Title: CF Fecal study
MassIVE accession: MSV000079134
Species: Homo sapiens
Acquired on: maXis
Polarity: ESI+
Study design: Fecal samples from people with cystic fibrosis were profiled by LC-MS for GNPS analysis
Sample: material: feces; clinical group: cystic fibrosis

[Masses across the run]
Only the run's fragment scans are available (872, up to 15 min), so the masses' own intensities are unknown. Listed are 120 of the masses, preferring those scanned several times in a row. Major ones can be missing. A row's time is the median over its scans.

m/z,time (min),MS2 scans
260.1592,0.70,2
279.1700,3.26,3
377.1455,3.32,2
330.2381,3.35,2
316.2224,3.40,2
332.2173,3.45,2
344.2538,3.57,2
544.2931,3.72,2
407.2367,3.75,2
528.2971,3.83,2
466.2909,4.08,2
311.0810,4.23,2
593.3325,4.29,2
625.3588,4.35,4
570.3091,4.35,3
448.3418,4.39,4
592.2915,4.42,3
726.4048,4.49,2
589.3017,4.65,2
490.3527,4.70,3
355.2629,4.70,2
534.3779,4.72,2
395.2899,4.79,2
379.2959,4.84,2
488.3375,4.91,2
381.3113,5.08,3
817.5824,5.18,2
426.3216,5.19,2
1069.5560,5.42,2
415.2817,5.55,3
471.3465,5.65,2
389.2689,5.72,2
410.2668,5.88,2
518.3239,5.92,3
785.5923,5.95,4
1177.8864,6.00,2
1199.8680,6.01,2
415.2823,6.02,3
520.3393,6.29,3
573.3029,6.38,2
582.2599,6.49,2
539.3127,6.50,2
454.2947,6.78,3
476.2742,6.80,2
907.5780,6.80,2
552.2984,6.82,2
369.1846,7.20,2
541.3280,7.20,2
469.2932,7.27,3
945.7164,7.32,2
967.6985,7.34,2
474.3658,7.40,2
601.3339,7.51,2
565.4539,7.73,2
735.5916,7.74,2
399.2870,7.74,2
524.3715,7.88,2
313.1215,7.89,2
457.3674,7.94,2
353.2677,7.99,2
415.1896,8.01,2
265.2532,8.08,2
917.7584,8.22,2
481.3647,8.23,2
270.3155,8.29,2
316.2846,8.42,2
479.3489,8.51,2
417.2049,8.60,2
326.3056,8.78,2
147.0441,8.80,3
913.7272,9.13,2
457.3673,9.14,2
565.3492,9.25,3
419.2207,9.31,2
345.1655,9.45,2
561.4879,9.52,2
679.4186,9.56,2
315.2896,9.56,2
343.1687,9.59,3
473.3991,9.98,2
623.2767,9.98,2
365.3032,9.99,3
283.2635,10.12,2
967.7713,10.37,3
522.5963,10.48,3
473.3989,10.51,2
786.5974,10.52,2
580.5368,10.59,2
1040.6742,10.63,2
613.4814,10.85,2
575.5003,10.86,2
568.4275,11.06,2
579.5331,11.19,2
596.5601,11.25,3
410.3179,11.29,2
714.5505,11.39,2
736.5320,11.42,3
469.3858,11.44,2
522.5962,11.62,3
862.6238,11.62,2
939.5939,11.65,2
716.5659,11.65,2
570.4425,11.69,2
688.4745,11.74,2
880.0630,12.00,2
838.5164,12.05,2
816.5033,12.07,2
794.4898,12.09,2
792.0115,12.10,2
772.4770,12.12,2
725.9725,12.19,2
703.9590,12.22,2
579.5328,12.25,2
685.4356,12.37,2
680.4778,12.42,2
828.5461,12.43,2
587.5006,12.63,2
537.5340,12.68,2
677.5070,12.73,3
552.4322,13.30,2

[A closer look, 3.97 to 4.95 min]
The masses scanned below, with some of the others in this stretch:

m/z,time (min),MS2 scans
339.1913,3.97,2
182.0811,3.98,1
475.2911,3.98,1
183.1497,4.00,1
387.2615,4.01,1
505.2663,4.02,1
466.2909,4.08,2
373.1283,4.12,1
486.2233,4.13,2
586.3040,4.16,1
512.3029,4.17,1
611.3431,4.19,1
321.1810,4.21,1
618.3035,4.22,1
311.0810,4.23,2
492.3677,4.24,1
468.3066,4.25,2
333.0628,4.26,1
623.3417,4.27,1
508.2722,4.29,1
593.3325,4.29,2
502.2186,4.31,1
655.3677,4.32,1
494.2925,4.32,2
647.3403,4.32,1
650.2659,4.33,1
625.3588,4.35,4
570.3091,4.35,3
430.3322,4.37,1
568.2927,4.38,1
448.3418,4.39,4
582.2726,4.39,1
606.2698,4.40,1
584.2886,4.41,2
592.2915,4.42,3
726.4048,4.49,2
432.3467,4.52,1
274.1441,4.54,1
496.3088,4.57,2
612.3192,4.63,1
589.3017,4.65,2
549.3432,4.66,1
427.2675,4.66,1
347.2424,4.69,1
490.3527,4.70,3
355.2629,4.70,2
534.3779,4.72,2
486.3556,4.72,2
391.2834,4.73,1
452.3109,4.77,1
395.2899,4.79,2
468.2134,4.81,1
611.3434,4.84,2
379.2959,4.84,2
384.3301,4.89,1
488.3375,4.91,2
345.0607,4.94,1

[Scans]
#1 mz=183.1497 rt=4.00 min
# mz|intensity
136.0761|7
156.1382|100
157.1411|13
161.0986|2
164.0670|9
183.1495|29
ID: C10H19N2O+; most likely C10H18N2O as [M+H]+. No structure assigned.
Peaks:
  156.1382 = C9H18NO+
  183.1495 = C10H19N2O+ precursor

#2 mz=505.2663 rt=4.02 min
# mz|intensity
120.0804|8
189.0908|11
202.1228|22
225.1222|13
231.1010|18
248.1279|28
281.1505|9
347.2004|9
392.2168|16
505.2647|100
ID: C25H37N4O7+; most likely C25H36N4O7 as [M+H]+. No structure assigned.
Possible structures for C25H36N4O7 [M+H]+ (probability):
  CC(=O)NC(C)C(=O)NC1C(=O)NC(C(C)C)C(=O)NC(C(=O)O)Cc2ccc(cc2)OC1C(C)C (in silico): 0.11
  not listed: 0.89
Peaks:
  120.0804 = C8H10N+
  189.0908 = C12H13O2+
  202.1228 = C13H16NO+
  225.1222 = C11H17N2O3+
  231.1010 = C14H15O3+
  248.1279 = C14H18NO3+
  281.1505 = C14H21N2O4+
  392.2168 = C20H30N3O5+
  505.2647 = C25H37N4O7+ precursor

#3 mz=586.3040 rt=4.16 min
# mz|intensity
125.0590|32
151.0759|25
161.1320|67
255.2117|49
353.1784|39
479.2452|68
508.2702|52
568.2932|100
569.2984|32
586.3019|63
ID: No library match. No confident formula. Precursor loses H2O to 568.2932. By mass alone: 161.1320 C12H17+.

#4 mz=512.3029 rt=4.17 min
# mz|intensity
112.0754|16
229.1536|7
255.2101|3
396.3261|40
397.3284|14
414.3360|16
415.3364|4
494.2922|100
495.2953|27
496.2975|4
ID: C27H46NO6S+; most likely C27H45NO6S as [M+H]+. No structure assigned.
Possible structures for C27H45NO6S [M+H]+ (probability):
  CC1CNC2C(C)C3C(CC4C5CCC6CC(OS(=O)(=O)O)CCC6(C)C5CCC43C)OC2(O)C1 (in silico): 0.15
  not listed: 0.85
Peaks:
  112.0754 = C6H10NO+
  414.3360 = C27H44NO2+
  494.2922 = C27H44NO5S+

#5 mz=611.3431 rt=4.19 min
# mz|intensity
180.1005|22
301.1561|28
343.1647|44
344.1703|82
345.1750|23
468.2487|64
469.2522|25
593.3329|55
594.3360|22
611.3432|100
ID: C33H47N4O7+; most likely C33H46N4O7 as [M+H]+. No structure assigned. Likely class: Tetrapyrroles and derivatives.
Peaks:
  180.1005 = C8H12N4O+•
  301.1561 = C17H21N2O3+
  343.1647 = C19H23N2O4+
  344.1703 = C16H26NO7+
  468.2487 = C26H34N3O5+
  593.3329 = C33H45N4O6+
  611.3432 = C33H47N4O7+ precursor

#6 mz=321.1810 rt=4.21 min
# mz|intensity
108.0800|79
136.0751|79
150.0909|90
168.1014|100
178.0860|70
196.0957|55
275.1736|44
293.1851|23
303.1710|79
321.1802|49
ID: C17H25N2O4+; most likely C17H24N2O4 as [M+H]+. No structure assigned.
Peaks:
  108.0800 = C7H10N+
  136.0751 = C8H10NO+
  150.0909 = C9H12NO+
  168.1014 = C9H14NO2+
  178.0860 = C10H12NO2+
  196.0957 = C10H14NO3+
  275.1736 = C16H23N2O2+
  293.1851 = C16H25N2O3+
  303.1710 = C17H23N2O3+
  321.1802 = C17H25N2O4+ precursor

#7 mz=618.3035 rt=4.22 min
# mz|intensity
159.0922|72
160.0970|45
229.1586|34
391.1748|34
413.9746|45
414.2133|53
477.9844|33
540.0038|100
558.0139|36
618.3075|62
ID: Ion formula probably C32H40N7O6+.
Possible structures for C32H39N7O6 [M+H]+ (probability):
  CC(NC(=O)C(NC(=O)CN)C(C)C)C(=O)NC(Cc1c[nH]c2ccccc12)C(=O)NC(Cc1c[nH]c2ccccc12)C(=O)O: 0.10
  not listed: 0.90
Peaks:
  159.0922 = C10H11N2+
  160.0970 = C7H14NO3+
  229.1586 = C16H21O+
  414.2133 = C21H28N5O4+
  618.3075 = C32H40N7O6+ precursor

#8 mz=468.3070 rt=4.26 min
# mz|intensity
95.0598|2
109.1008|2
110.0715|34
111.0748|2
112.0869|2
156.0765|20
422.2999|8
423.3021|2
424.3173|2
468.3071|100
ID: C24H42N3O6+; most likely C24H41N3O6 as [M+H]+. No structure assigned.
Peaks:
  95.0598 = C5H7N2+
  109.1008 = C8H13+
  110.0715 = C5H8N3+
  112.0869 = C5H10N3+
  156.0765 = C6H10N3O2+
  422.2999 = C23H40N3O4+
  424.3173 = C23H42N3O4+
  468.3071 = C24H42N3O6+ precursor

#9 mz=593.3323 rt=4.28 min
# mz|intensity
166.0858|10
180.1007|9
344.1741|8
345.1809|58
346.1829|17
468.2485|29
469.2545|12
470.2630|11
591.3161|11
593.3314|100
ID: Tentatively Urobilinogen, CCC1=C(C)C(Cc2[nH]c(Cc3[nH]c(CC4NC(=O)C(C)=C4CC)c(C)c3CCC(=O)O)c(CCC(=O)O)c2C)NC1=O (C33H44N4O6, [M+H]+). Likely class: Tetrapyrroles and derivatives.
Possible structures for C33H44N4O6 [M+H]+ (probability):
  Urobilinogen, CCC1=C(C)C(Cc2[nH]c(Cc3[nH]c(CC4NC(=O)C(C)=C4CC)c(C)c3CCC(=O)O)c(CCC(=O)O)c2C)NC1=O: 0.55
  CCC=C(C)C(Cc1[nH]c(C=C2N=C(CC3NC(=O)C(C)=C3CC)C(C)=C2CCC(=O)O)c(CCC(=O)O)c1C)NC=O: 0.04
  CCC1=C(C)C(Cc2[nH]c(Cc3[nH]c(CC4NC(=O)C(CC)=C4C)c(C)c3CCC(=O)O)c(CCC(=O)O)c2C)NC1=O: 0.04
  not listed: 0.37
Peaks:
  166.0858 = C9H12NO2+
  180.1007 = C8H12N4O+•
  344.1741 = C22H22N3O+
  345.1809 = C19H25N2O4+
  468.2485 = C26H34N3O5+
  470.2630 = C26H36N3O5+
  593.3314 = C33H45N4O6+ precursor

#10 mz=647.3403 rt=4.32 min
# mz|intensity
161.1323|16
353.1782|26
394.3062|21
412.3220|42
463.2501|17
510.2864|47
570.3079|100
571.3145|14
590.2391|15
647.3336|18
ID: C34H48N4NaO7+; most likely C34H48N4O7 as [M+Na]+. No structure assigned. Another ion of the same compound would help confirm this.
Peaks:
  161.1323 = C12H17+
  353.1782 = C14H26N4NaO5+
  412.3220 = C27H42NO2+
  510.2864 = C30H40NO6+
  647.3336 = C34H48N4NaO7+ precursor

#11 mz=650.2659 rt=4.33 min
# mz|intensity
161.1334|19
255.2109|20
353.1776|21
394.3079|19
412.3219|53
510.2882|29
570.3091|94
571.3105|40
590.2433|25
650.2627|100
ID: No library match. No confident formula. Precursor loses C2H4O2 to 590.2433, SO3 to 570.3091. By mass alone: 161.1334 C12H17+.

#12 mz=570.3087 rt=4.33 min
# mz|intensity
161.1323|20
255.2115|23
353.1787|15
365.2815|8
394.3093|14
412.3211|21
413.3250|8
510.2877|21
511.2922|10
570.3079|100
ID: C29H48NO8S+; most likely C29H47NO8S as [M+H]+. No structure assigned. Likely class: Steroids and steroid derivatives.
Peaks:
  161.1323 = C12H17+
  255.2115 = C19H27+
  353.1787 = C19H29O4S+
  365.2815 = C26H37O+
  394.3093 = C27H40NO+
  412.3211 = C27H42NO2+
  510.2877 = C27H44NO6S+
  570.3079 = C29H48NO8S+ precursor

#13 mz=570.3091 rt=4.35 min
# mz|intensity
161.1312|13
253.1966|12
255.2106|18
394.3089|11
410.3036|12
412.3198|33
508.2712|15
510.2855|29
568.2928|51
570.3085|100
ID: C29H48NO8S+; most likely C29H47NO8S as [M+H]+. No structure assigned. Likely class: Steroids and steroid derivatives. A better scan would help confirm this.
Peaks:
  255.2106 = C19H27+
  394.3089 = C27H40NO+
  410.3036 = C27H40NO2+
  412.3198 = C27H42NO2+
  508.2712 = C27H42NO6S+
  510.2855 = C27H44NO6S+
  570.3085 = C29H48NO8S+ precursor

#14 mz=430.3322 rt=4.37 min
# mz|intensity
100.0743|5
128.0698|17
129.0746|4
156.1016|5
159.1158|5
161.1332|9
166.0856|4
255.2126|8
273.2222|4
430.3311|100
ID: Ion formula C27H44NO3+; adduct and structure open.
Peaks:
  128.0698 = C6H10NO2+
  156.1016 = C8H14NO2+
  159.1158 = C12H15+
  161.1332 = C12H17+
  166.0856 = C9H12NO2+
  273.2222 = C19H29O+
  430.3311 = C27H44NO3+ precursor

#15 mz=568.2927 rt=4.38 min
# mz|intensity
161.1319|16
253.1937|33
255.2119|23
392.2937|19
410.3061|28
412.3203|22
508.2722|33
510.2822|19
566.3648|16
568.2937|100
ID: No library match. No confident formula. Precursor loses C2H4O2 to 508.2722. By mass alone: 161.1319 C12H17+.

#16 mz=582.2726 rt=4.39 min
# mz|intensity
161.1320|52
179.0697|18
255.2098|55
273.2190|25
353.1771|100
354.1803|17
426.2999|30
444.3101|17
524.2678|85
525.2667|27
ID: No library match. No confident formula. By mass alone: 161.1320 C12H17+.

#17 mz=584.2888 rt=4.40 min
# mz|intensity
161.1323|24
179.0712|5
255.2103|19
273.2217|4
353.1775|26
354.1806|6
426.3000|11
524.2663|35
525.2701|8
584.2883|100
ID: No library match. No confident formula. Precursor loses C2H4O2 to 524.2663. By mass alone: 161.1323 C12H17+.

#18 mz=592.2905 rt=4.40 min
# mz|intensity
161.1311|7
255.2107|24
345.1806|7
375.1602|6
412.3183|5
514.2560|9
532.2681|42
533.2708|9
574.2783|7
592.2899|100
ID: Comes out with scan 12, and together they fit one molecule, C29H47NO8S, as [M+H]+ there and [M+Na]+ here. The ion is then C29H47NNaO8S+.
Peaks:
  255.2107 = C19H27+
  532.2681 = C27H43NNaO6S+
  574.2783 = C29H45NNaO7S+
  592.2899 = C29H47NNaO8S+ precursor

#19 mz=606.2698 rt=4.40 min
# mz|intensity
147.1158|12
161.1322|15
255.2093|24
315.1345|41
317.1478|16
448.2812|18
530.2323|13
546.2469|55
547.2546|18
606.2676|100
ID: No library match. No confident formula. Precursor loses C2H4O2 to 546.2469. By mass alone: 161.1322 C12H17+.

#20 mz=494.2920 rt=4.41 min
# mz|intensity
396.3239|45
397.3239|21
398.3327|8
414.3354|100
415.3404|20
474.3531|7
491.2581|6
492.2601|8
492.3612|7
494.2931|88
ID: C27H44NO5S+; most likely C27H43NO5S as [M+H]+. No structure assigned.
Peaks:
  414.3354 = C27H44NO2+
  494.2931 = C27H44NO5S+ precursor

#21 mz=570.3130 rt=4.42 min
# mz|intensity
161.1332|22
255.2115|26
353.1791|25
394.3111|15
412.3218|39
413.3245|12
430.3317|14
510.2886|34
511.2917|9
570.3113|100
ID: C29H48NO8S+; most likely C29H47NO8S as [M+H]+. No structure assigned. Likely class: Steroids and steroid derivatives.
Peaks:
  161.1332 = C12H17+
  255.2115 = C19H27+
  353.1791 = C19H29O4S+
  394.3111 = C27H40NO+
  430.3317 = C27H44NO3+
  510.2886 = C27H44NO6S+
  570.3113 = C29H48NO8S+ precursor

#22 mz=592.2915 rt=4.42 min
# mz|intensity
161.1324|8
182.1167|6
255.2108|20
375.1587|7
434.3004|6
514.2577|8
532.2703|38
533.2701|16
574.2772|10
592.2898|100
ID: Comes out with scan 12, and together they fit one molecule, C29H47NO8S, as [M+H]+ there and [M+Na]+ here. So this ion is probably C29H47NNaO8S+.
Peaks:
  161.1324 = C12H17+
  182.1167 = C10H16NO2+
  255.2108 = C19H27+
  375.1587 = C19H28NaO4S+
  514.2577 = C27H41NNaO5S+
  532.2703 = C27H43NNaO6S+
  574.2772 = C29H45NNaO7S+
  592.2898 = C29H47NNaO8S+ precursor

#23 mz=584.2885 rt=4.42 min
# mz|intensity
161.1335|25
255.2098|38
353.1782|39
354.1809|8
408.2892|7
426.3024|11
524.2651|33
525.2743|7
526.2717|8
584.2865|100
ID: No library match. No confident formula. Precursor loses C2H4O2 to 524.2651.

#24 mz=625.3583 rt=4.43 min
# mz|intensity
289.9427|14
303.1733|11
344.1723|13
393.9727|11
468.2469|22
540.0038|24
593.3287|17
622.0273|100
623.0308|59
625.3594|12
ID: Appears at about the same time as scan 10, and the two masses fit one molecule, C34H48N4O7, as [M+Na]+ there and [M+H]+ here. So this ion is probably C34H49N4O7+.

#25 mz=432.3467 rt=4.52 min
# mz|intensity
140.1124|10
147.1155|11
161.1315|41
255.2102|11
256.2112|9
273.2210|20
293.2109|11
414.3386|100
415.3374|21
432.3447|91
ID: C27H46NO3+; most likely C27H45NO3 as [M+H]+. No structure assigned. Likely class: Steroids and steroid derivatives.
Possible structures for C27H45NO3 [M+H]+ (probability):
  CC1CNC2(OC3CC4C5CCC6CC(O)CCC6(C)C5CCC4(C)C3C2C)C(O)C1: 0.09
  CC1CNC2C(C)C3C(CC4C5CCC6CC(O)CCC6(C)C5CCC43C)OC2(O)C1: 0.04
  CC1CNC2(CC1O)OC1CC3C4CCC5CC(O)CCC5(C)C4CCC3(C)C1C2C: 0.04
  not listed: 0.83
Peaks:
  161.1315 = C12H17+
  255.2102 = C19H27+
  273.2210 = C19H29O+
  293.2109 = C18H29O3+
  414.3386 = C27H44NO2+
  432.3447 = C27H46NO3+ precursor

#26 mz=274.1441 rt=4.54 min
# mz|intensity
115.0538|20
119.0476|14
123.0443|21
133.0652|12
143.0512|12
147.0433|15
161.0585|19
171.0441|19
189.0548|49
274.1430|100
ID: Ion formula C16H20NO3+; adduct and structure open.
Peaks:
  115.0538 = C9H7+
  123.0443 = C7H7O2+
  133.0652 = C9H9O+
  147.0433 = C9H7O2+
  171.0441 = C11H7O2+
  189.0548 = C11H9O3+
  274.1430 = C16H20NO3+ precursor

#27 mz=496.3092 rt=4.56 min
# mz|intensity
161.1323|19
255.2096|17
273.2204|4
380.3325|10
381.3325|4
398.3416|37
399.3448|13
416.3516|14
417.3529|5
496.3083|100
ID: C27H46NO5S+; most likely C27H45NO5S as [M+H]+. No structure assigned. Likely class: Steroids and steroid derivatives.
Possible structures for C27H45NO5S [M+H]+ (probability):
  CC1CCC2(NC1)OC1CC3C4CCC5CC(OS(=O)(=O)O)CCC5(C)C4CCC3(C)C1C2C (in silico): 0.19
  not listed: 0.81
Peaks:
  161.1323 = C12H17+
  255.2096 = C19H27+
  273.2204 = C19H29O+
  380.3325 = C24H46NS+
  398.3416 = C27H44NO+
  416.3516 = C27H46NO2+
  496.3083 = C27H46NO5S+ precursor

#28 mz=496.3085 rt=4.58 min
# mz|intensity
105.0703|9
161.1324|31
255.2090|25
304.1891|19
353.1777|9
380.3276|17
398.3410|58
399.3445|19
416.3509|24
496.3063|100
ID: C27H46NO5S+; most likely C27H45NO5S as [M+H]+. No structure assigned.
Possible structures for C27H45NO5S [M+H]+ (probability):
  CC1CCC2(NC1)OC1CC3C4CCC5CC(OS(=O)(=O)O)CCC5(C)C4CCC3(C)C1C2C (in silico): 0.19
  not listed: 0.81
Peaks:
  105.0703 = C8H9+
  161.1324 = C12H17+
  304.1891 = C18H26NO3+
  353.1777 = C19H29O4S+
  398.3410 = C27H44NO+
  416.3509 = C27H46NO2+
  496.3063 = C27H46NO5S+ precursor

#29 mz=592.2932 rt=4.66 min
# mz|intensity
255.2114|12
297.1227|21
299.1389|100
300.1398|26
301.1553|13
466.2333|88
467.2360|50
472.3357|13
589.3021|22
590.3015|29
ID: This mass peaks at the same time as that of scan 12, and together they fit one molecule, C29H47NO8S, as [M+H]+ there and [M+Na]+ here. The ion is then C29H47NNaO8S+.
Peaks:
  255.2114 = C19H27+
  467.2360 = C24H37NO6S+•

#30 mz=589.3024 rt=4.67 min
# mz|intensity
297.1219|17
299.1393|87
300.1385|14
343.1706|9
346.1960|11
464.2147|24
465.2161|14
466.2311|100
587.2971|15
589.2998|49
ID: C33H41N4O6+; most likely C33H40N4O6 as [M+H]+. No structure assigned.
Peaks:
  297.1219 = C17H17N2O3+
  299.1393 = C17H19N2O3+
  300.1385 = C21H18NO+
  343.1706 = C24H23O2+
  346.1960 = C15H28N3O6+
  465.2161 = C30H29N2O3+
  466.2311 = C26H32N3O5+

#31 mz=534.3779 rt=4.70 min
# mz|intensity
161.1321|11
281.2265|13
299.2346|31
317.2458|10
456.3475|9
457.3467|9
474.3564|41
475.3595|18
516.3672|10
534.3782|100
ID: C31H52NO6+; most likely C31H51NO6 as [M+H]+. No structure assigned.
Peaks:
  161.1321 = C12H17+
  281.2265 = C21H29+
  317.2458 = C21H33O2+
  456.3475 = C29H46NO3+
  474.3564 = C29H48NO4+
  516.3672 = C31H50NO5+
  534.3782 = C31H52NO6+ precursor

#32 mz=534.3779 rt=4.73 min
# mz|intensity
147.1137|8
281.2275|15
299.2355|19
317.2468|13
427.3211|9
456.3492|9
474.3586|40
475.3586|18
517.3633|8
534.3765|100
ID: Ion formula probably C31H52NO6+.
Peaks:
  281.2275 = C21H29+
  299.2355 = C21H31O+
  317.2468 = C21H33O2+
  427.3211 = C28H43O3+
  456.3492 = C29H46NO3+
  474.3586 = C29H48NO4+
  534.3765 = C31H52NO6+ precursor

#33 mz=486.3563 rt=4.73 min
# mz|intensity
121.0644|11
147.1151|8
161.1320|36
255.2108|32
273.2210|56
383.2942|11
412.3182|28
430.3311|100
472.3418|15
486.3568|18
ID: Ion formula probably C30H48NO4+. Likely class: Steroids and steroid derivatives.
Possible structures for C30H47NO4 [M+H]+ (probability):
  CC(=O)OC1CCC2(C)C(CCC3C2CCC2(C)C3CC3OC4(CCC(C)CN4C=O)C(C)C32)C1: 0.11
  CCC(=O)OC1CCC2(C)C(CCC3C2CCC2(C)C3CC3OC4(NCC(C)CC4=O)C(C)C32)C1 (in silico): 0.04
  not listed: 0.85
Peaks:
  121.0644 = C8H9O+
  161.1320 = C12H17+
  255.2108 = C19H27+
  273.2210 = C19H29O+
  383.2942 = C26H39O2+
  430.3311 = C27H44NO3+
  472.3418 = C29H46NO4+
  486.3568 = C30H48NO4+ precursor

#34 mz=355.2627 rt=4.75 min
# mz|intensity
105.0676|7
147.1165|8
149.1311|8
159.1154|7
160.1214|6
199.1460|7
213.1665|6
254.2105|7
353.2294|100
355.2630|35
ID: Ion formula C24H35O2+; adduct and structure open. A better scan would help confirm this. Some main peaks are unassigned, so the spectrum may be mixed.

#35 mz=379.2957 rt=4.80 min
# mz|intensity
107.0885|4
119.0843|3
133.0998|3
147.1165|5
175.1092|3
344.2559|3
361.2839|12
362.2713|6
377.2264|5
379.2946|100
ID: Ion formula probably C22H39N2O3+.

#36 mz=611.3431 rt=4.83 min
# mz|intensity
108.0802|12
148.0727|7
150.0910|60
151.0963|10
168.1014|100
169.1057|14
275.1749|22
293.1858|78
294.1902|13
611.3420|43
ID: C33H47N4O7+; most likely C33H46N4O7 as [M+H]+. No structure assigned. Likely class: Tetrapyrroles and derivatives. A better scan would help confirm this.
Peaks:
  108.0802 = C7H10N+
  150.0910 = C9H12NO+
  168.1014 = C9H14NO2+
  275.1749 = C16H23N2O2+
  293.1858 = C16H25N2O3+
  611.3420 = C33H47N4O7+ precursor

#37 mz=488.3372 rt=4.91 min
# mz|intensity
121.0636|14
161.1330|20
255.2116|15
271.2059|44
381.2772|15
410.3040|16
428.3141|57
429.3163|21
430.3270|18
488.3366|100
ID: C29H46NO5+; most likely C29H45NO5 as [M+H]+. No structure assigned. Likely class: Steroids and steroid derivatives.
Peaks:
  161.1330 = C12H17+
  255.2116 = C19H27+
  271.2059 = C19H27O+
  381.2772 = C26H37O2+
  410.3040 = C27H40NO2+
  428.3141 = C27H42NO3+
  488.3366 = C29H46NO5+ precursor

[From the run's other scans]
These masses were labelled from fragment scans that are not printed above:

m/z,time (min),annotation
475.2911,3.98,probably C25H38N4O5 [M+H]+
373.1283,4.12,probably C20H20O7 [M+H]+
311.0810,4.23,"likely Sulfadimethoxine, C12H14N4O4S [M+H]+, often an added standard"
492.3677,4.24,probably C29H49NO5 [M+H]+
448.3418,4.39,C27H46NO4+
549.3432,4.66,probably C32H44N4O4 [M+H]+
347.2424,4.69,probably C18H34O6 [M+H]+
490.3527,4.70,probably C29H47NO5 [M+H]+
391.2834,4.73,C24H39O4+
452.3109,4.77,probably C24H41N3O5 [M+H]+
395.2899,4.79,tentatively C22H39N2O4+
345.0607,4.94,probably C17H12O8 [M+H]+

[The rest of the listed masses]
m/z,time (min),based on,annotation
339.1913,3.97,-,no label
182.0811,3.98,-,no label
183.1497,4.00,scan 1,probably C10H18N2O [M+H]+
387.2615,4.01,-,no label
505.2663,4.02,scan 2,probably C25H36N4O7 [M+H]+
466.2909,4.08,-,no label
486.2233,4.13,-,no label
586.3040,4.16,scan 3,no label
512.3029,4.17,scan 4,probably C27H45NO6S [M+H]+
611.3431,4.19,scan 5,probably C33H46N4O7 [M+H]+
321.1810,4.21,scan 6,probably C17H24N2O4 [M+H]+
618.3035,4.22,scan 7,tentatively C32H40N7O6+
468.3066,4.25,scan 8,probably C24H41N3O6 [M+H]+
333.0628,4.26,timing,"probably [M+Na]+ of the molecule that gives 311.0810 (likely Sulfadimethoxine), often an added standard"
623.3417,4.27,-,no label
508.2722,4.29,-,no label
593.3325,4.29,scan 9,"tentatively Urobilinogen, C33H44N4O6 [M+H]+"
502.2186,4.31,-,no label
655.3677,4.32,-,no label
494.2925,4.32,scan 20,probably C27H43NO5S [M+H]+
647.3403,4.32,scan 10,probably C34H48N4O7 [M+Na]+
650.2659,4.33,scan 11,no label
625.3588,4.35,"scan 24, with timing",probably [M+H]+ of the molecule that gives 647.3403 (C34H48N4O7)
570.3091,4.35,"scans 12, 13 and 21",probably C29H47NO8S [M+H]+
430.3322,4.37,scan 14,C27H44NO3+
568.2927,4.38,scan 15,no label
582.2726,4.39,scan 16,no label
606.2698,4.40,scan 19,no label
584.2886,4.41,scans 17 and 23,no label
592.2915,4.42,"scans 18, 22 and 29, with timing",probably [M+Na]+ of the molecule that gives 570.3091 (C29H47NO8S)
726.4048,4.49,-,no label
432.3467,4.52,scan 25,probably C27H45NO3 [M+H]+
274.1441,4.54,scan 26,C16H20NO3+
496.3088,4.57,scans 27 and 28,probably C27H45NO5S [M+H]+
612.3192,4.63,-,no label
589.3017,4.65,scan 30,probably C33H40N4O6 [M+H]+
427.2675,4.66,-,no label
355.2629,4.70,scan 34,probably C24H35O2+ (the spectrum may be mixed)
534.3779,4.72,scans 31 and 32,probably C31H51NO6 [M+H]+
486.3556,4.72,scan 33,tentatively C30H48NO4+
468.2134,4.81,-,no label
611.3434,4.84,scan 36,probably C33H46N4O7 [M+H]+
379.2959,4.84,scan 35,tentatively C22H39N2O3+
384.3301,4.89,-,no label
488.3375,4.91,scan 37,probably C29H45NO5 [M+H]+

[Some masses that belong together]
- At 4.23 min, 2 masses probably come from one molecule, likely Sulfadimethoxine (C12H14N4O4S), often an added standard: 311.0810 [M+H]+ and 333.0628 [M+Na]+.
- At 4.32 min, 2 masses probably come from one molecule, C34H48N4O7: 647.3403 [M+Na]+ and 625.3588 [M+H]+.
- At 4.35 min, 2 masses probably come from one molecule, C29H47NO8S: 570.3091 [M+H]+ and 592.2915 [M+Na]+.